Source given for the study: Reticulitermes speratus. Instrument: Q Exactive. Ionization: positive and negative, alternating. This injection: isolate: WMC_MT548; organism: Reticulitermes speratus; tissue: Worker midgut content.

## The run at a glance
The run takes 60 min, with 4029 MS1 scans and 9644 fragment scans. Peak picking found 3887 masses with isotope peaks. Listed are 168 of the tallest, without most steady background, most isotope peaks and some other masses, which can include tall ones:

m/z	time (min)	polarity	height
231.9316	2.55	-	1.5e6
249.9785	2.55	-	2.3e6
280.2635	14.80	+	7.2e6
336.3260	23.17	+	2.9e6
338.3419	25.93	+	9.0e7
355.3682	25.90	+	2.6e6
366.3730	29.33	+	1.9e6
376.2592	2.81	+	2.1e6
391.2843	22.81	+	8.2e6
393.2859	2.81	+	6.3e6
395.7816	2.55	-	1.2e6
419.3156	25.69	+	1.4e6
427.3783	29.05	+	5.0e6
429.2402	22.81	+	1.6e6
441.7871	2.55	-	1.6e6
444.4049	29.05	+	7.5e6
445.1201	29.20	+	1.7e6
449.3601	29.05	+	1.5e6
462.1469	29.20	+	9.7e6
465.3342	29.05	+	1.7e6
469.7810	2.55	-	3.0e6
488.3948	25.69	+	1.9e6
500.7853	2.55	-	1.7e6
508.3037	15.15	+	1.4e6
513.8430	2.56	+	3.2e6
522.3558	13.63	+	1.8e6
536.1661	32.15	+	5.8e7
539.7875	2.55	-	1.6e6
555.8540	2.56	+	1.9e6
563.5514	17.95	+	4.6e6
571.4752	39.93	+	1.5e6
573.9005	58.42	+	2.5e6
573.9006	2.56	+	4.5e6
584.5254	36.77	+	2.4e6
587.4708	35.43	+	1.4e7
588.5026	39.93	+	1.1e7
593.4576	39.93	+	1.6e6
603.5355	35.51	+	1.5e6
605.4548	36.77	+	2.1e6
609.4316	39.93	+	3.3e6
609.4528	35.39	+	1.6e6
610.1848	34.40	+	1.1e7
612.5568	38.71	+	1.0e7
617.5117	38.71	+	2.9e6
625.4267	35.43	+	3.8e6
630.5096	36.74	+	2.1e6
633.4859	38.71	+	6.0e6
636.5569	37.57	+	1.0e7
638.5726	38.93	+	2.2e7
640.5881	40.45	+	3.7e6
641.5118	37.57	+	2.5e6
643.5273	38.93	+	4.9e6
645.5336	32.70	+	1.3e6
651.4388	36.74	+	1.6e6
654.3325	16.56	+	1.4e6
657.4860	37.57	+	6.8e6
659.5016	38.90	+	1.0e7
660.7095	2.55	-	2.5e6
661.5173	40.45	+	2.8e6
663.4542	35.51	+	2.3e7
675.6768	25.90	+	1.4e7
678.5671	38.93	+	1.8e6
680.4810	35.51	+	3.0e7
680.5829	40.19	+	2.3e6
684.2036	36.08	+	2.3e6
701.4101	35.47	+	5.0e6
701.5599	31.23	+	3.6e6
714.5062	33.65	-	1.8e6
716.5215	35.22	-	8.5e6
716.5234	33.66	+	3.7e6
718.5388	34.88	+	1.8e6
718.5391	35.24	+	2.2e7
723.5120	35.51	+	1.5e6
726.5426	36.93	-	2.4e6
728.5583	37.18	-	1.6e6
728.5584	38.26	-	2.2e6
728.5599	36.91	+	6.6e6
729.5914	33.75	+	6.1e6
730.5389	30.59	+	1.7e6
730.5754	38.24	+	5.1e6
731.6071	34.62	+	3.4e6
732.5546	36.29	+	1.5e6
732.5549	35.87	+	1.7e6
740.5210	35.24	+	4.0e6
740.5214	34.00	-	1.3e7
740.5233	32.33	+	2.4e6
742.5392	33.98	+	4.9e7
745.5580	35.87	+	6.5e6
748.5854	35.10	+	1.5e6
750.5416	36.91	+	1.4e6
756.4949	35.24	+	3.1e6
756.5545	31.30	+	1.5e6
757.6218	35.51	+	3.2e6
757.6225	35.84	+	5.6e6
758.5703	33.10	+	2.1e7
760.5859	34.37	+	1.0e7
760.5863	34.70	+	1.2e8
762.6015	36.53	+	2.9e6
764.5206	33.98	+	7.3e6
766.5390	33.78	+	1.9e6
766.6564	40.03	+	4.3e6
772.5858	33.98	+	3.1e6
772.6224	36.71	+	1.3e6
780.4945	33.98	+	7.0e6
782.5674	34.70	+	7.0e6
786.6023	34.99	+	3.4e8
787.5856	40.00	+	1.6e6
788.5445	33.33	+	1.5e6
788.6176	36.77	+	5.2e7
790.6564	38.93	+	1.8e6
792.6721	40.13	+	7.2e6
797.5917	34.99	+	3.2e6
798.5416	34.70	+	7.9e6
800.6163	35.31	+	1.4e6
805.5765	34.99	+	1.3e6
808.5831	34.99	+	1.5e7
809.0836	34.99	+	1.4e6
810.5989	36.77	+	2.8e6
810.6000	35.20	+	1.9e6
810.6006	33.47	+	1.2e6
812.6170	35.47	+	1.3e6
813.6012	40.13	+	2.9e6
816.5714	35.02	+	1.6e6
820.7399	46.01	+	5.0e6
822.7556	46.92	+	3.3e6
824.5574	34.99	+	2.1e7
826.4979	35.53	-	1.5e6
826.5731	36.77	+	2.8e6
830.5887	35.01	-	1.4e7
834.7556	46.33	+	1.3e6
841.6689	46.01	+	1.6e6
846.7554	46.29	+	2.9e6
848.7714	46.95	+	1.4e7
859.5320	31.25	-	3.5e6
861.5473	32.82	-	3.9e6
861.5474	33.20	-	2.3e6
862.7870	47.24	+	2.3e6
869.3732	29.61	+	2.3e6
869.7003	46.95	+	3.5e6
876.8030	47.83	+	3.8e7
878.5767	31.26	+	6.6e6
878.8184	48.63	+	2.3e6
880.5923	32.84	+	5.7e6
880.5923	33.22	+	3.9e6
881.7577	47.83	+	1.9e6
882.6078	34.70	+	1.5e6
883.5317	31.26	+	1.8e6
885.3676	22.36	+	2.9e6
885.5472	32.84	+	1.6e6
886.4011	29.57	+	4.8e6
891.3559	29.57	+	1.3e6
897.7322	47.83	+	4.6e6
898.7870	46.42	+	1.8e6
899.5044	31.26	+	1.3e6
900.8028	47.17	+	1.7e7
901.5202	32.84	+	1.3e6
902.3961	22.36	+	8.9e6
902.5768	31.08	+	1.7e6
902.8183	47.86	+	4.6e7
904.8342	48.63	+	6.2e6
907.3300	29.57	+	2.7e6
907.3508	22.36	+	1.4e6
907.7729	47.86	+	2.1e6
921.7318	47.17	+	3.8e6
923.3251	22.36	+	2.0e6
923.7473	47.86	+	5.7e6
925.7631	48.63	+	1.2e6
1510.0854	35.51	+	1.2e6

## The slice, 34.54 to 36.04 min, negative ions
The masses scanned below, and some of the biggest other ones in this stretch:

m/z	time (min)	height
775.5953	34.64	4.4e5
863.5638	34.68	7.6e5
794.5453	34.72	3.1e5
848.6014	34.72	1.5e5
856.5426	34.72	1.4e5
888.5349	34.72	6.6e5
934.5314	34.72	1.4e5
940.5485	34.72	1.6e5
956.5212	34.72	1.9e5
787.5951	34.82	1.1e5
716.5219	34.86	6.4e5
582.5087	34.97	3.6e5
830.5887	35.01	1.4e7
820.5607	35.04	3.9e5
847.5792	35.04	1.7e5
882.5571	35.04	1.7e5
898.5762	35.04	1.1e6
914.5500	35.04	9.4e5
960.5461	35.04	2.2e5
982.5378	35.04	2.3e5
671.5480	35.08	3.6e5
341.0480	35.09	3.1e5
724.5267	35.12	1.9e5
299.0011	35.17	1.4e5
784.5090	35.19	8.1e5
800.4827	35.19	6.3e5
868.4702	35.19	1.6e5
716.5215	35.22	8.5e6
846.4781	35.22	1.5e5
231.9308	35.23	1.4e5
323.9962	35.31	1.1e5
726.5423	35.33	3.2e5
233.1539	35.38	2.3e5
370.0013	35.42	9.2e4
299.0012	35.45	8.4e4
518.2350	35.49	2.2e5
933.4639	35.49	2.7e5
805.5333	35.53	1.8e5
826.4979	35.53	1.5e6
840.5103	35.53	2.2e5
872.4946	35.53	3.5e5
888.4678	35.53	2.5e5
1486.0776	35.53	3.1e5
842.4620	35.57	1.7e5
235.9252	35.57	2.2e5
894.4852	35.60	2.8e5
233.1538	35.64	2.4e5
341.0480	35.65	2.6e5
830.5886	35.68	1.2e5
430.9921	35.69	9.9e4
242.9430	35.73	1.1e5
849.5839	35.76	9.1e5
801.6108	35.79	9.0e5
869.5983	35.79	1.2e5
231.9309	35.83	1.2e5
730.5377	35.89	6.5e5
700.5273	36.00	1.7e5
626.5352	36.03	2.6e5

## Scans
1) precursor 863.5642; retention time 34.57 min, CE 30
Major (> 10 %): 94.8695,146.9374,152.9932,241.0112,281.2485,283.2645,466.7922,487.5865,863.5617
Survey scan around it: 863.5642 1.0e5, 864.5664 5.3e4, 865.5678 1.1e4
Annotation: Assigned product ions: 283.2645 C18H35O2-, 281.2485 C18H33O2-. phosphatidylinositol; PI 18:0_18:1; C45H85O13P; [M-H]-.

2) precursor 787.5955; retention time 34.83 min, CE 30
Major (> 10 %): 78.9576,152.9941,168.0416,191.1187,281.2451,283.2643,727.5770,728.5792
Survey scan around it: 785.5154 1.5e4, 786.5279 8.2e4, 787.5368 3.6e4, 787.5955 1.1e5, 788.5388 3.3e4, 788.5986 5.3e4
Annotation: Precursor loses C2H4O2 to 727.5770.

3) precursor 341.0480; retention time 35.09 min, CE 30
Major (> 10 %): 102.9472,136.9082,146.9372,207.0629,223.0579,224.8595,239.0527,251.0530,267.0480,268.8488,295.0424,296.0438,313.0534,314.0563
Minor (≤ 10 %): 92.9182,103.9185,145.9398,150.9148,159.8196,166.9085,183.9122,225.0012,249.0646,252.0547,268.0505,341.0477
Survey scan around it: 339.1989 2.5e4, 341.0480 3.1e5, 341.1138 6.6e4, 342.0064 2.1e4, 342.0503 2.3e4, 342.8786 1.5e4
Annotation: Precursor loses CO to 313.0534, CH2O2 to 295.0424, C2H2O3 to 267.0480. Candidate ion formulas, none certain: C9H13N2O12-, score 0.60. Assuming C9H13N2O12-: assigned product ions: 313.0534 C8H13N2O11-, 295.0424 C8H11N2O10-, 267.0480 C7H11N2O9-, 251.0530 C7H11N2O8-, 223.0579 C6H11N2O7-, 207.0629 C6H11N2O6-.

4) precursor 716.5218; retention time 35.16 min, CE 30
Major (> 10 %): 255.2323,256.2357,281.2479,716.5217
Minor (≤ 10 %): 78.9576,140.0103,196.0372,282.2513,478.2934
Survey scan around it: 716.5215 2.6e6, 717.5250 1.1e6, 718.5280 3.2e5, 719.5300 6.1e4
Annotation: The fragments point to phosphatidylethanolamine: PE 16:0_18:1, C39H76NO8P, [M-H]-.

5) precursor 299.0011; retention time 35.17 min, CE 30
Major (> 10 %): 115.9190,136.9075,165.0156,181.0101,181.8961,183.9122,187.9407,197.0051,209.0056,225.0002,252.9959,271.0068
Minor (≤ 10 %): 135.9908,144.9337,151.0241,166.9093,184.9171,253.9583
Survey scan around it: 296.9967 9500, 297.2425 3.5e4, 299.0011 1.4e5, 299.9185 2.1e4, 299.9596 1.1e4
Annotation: Precursor loses CO to 271.0068, CH2O2 to 252.9959.

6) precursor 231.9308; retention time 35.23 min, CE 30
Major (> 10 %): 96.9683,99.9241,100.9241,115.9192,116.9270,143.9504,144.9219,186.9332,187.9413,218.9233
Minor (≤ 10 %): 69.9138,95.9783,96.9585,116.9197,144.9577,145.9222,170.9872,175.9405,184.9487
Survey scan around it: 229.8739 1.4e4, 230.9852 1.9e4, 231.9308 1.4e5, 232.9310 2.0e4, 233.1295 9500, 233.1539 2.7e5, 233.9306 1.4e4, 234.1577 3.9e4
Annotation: Reads as inorganic or metal-containing ion. Estimated probability 0.80.

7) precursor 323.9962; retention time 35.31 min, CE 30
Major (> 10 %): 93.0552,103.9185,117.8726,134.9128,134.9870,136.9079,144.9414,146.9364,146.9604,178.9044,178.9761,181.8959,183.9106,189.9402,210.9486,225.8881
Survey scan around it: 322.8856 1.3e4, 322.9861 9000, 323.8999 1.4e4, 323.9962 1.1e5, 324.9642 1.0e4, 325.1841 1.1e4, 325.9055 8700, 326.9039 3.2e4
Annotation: Reads as inorganic or metal-containing ion. Estimated probability 0.80.

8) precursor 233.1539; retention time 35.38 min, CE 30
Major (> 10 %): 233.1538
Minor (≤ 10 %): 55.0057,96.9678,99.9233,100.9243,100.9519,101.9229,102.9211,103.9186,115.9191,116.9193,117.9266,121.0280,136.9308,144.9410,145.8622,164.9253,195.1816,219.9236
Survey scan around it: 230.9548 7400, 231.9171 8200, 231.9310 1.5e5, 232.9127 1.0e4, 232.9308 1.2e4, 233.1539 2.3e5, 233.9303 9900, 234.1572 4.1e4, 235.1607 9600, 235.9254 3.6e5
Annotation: Reads as inorganic or metal-containing ion. Estimated probability 0.80.

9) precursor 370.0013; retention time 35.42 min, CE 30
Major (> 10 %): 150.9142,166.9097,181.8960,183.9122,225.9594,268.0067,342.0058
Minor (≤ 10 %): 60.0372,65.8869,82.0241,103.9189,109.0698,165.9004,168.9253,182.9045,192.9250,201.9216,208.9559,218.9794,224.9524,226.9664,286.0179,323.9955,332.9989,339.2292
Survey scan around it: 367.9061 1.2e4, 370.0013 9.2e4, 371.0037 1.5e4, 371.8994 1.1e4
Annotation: Reads as inorganic or metal-containing ion. Estimated probability 0.80.

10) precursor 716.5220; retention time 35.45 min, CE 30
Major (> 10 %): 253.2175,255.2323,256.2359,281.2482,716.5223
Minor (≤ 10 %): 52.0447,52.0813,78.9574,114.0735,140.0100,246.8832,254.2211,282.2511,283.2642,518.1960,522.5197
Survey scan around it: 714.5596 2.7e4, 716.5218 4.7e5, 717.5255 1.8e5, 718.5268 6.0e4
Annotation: Ion formula C39H75NO8P-; adduct and structure open. A better scan would help confirm this.

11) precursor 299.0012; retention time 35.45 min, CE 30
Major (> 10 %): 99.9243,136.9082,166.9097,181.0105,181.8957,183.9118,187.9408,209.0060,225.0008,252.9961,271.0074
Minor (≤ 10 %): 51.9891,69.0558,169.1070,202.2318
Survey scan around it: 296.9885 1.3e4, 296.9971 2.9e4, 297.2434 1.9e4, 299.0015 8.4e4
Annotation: Precursor loses CO to 271.0074, CH2O2 to 252.9961, C2H2O3 to 225.0008.

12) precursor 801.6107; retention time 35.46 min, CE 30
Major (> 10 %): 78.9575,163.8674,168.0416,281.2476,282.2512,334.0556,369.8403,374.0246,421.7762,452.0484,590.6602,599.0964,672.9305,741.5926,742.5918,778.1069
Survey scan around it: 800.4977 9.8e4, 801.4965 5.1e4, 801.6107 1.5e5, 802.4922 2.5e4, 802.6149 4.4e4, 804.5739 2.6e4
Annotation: Precursor loses C2H4O2 to 741.5926.

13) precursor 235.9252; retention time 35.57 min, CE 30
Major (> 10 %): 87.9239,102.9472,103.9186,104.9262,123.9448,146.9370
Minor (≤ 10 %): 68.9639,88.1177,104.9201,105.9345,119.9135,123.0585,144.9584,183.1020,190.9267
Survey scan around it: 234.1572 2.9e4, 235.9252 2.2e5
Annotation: Reads as inorganic or metal-containing ion. Estimated probability 0.80.

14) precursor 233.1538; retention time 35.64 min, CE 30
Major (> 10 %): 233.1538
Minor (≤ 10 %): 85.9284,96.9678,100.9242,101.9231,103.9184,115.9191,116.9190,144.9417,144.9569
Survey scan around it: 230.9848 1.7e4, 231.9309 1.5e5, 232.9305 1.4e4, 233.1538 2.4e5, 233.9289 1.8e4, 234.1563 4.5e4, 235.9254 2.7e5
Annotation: Reads as inorganic or metal-containing ion. Estimated probability 0.80.

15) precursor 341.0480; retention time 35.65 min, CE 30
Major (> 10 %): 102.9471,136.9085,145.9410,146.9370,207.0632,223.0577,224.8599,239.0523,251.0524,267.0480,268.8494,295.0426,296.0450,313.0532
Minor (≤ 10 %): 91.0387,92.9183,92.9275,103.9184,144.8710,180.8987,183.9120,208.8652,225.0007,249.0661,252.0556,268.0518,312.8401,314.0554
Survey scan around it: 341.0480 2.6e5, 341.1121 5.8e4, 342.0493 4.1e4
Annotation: Precursor loses CO to 313.0532, CH2O2 to 295.0426, C2H2O3 to 267.0480. Candidate ion formulas, none certain: C9H13N2O12-, score 0.47.

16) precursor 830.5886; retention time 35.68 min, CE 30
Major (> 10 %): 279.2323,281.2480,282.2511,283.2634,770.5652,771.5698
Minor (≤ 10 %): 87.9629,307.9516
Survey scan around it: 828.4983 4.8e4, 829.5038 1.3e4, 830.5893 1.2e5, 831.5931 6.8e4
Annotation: Ion formula C45H85NO10P-; adduct and structure open. A better scan would help confirm this.

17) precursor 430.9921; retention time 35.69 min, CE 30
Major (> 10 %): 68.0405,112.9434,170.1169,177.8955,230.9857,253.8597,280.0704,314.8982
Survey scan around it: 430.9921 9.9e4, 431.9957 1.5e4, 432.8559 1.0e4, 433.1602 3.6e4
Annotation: Reads as inorganic or metal-containing ion. Estimated probability 0.65.

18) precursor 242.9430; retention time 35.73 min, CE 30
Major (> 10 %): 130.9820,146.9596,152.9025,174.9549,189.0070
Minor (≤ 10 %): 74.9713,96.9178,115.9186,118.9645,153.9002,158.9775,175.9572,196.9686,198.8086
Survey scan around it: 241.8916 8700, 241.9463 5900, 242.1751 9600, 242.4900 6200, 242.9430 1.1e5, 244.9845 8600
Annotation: Reads as inorganic or metal-containing ion. A better scan would help confirm this. Estimated probability 0.78.

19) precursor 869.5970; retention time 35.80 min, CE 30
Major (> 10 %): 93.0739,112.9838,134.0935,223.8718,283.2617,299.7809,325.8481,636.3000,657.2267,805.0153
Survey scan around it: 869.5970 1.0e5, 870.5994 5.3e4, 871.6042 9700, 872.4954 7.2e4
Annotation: Tentative composition C45H87N2NaO10P-. Another ion of the same compound would help confirm this. Much of the strong signal is not assigned to this ion.

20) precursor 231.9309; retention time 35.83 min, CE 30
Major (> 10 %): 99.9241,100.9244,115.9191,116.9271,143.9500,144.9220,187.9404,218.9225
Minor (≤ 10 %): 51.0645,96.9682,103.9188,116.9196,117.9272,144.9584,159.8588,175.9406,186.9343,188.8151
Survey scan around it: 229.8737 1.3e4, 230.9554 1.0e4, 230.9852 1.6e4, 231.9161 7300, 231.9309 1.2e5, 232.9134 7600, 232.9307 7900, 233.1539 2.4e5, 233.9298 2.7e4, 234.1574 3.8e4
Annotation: Reads as inorganic or metal-containing ion. Estimated probability 0.80.

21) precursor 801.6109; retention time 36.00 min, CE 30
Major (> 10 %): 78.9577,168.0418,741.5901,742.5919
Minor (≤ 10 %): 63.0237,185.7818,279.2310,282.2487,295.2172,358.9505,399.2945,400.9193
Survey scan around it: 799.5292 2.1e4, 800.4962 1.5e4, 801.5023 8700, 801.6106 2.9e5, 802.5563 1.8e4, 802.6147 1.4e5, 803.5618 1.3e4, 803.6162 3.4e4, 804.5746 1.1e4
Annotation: Ion formula C44H86N2O8P-; adduct and structure open.

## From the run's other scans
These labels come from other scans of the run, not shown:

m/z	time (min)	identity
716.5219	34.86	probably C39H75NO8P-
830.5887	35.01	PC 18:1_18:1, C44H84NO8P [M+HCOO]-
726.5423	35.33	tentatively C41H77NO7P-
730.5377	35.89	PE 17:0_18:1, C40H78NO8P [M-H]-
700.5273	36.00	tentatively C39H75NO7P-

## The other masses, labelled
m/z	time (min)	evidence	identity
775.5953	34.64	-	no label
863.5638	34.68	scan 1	PI 18:0_18:1, C45H85O13P [M-H]-
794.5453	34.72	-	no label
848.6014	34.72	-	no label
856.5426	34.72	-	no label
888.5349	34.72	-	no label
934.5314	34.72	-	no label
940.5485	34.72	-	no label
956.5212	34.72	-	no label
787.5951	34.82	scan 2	no label
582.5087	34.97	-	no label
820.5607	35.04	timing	probably [M+Cl]- of the molecule that gives 830.5887 (PC 18:1_18:1)
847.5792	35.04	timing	probably [M+NO3]- of the molecule that gives 830.5887 (PC 18:1_18:1)
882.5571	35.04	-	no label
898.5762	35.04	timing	probably [M+HCOO+HCOONa]- of the molecule that gives 830.5887 (PC 18:1_18:1)
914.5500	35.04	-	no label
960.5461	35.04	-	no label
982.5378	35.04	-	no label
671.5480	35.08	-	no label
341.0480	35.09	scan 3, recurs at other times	no label (perhaps background, or a peak's tail)
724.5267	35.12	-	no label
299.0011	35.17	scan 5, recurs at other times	no label (perhaps background, or a peak's tail)
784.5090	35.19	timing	probably [M-H+HCOONa]- of the molecule that gives 716.5215 (PE 16:0_18:1)
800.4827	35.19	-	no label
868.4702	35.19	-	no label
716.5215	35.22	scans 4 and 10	PE 16:0_18:1, C39H76NO8P [M-H]-
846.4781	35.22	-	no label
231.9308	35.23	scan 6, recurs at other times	probably an inorganic or metal-containing ion (perhaps background, or a peak's tail)
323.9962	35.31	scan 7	probably an inorganic or metal-containing ion
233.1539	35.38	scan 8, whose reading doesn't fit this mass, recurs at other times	no label (perhaps background, or a peak's tail)
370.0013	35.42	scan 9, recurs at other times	probably an inorganic or metal-containing ion (perhaps background, or a peak's tail)
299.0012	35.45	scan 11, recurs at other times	no label (perhaps background, or a peak's tail)
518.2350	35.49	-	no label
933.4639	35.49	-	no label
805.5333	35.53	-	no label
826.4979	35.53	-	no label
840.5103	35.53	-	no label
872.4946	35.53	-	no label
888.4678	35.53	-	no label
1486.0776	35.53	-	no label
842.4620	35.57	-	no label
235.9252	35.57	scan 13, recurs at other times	probably an inorganic or metal-containing ion (perhaps background, or a peak's tail)
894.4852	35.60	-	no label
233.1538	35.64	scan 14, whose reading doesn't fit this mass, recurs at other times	no label (perhaps background, or a peak's tail)
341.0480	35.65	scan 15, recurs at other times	no label (perhaps background, or a peak's tail)
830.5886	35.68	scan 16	probably C45H85NO10P-
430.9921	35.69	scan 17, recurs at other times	probably an inorganic or metal-containing ion (perhaps background, or a peak's tail)
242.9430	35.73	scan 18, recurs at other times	probably an inorganic or metal-containing ion (perhaps background, or a peak's tail)
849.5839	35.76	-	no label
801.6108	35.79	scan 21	probably C44H86N2O8P-
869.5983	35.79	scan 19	tentatively C45H87N2NaO10P- (the spectrum may be mixed)
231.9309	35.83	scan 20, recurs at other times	probably an inorganic or metal-containing ion (perhaps background, or a peak's tail)
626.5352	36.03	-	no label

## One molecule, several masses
- At 35.01 min, 4 masses probably come from one molecule, PC 18:1_18:1 (C44H84NO8P): 830.5887 [M+HCOO]-, 820.5607 [M+Cl]-, 847.5792 [M+NO3]- and 898.5762 [M+HCOO+HCOONa]-.
- At 35.22 min, 2 masses probably come from one molecule, PE 16:0_18:1 (C39H76NO8P): 716.5215 [M-H]- and 784.5090 [M-H+HCOONa]-.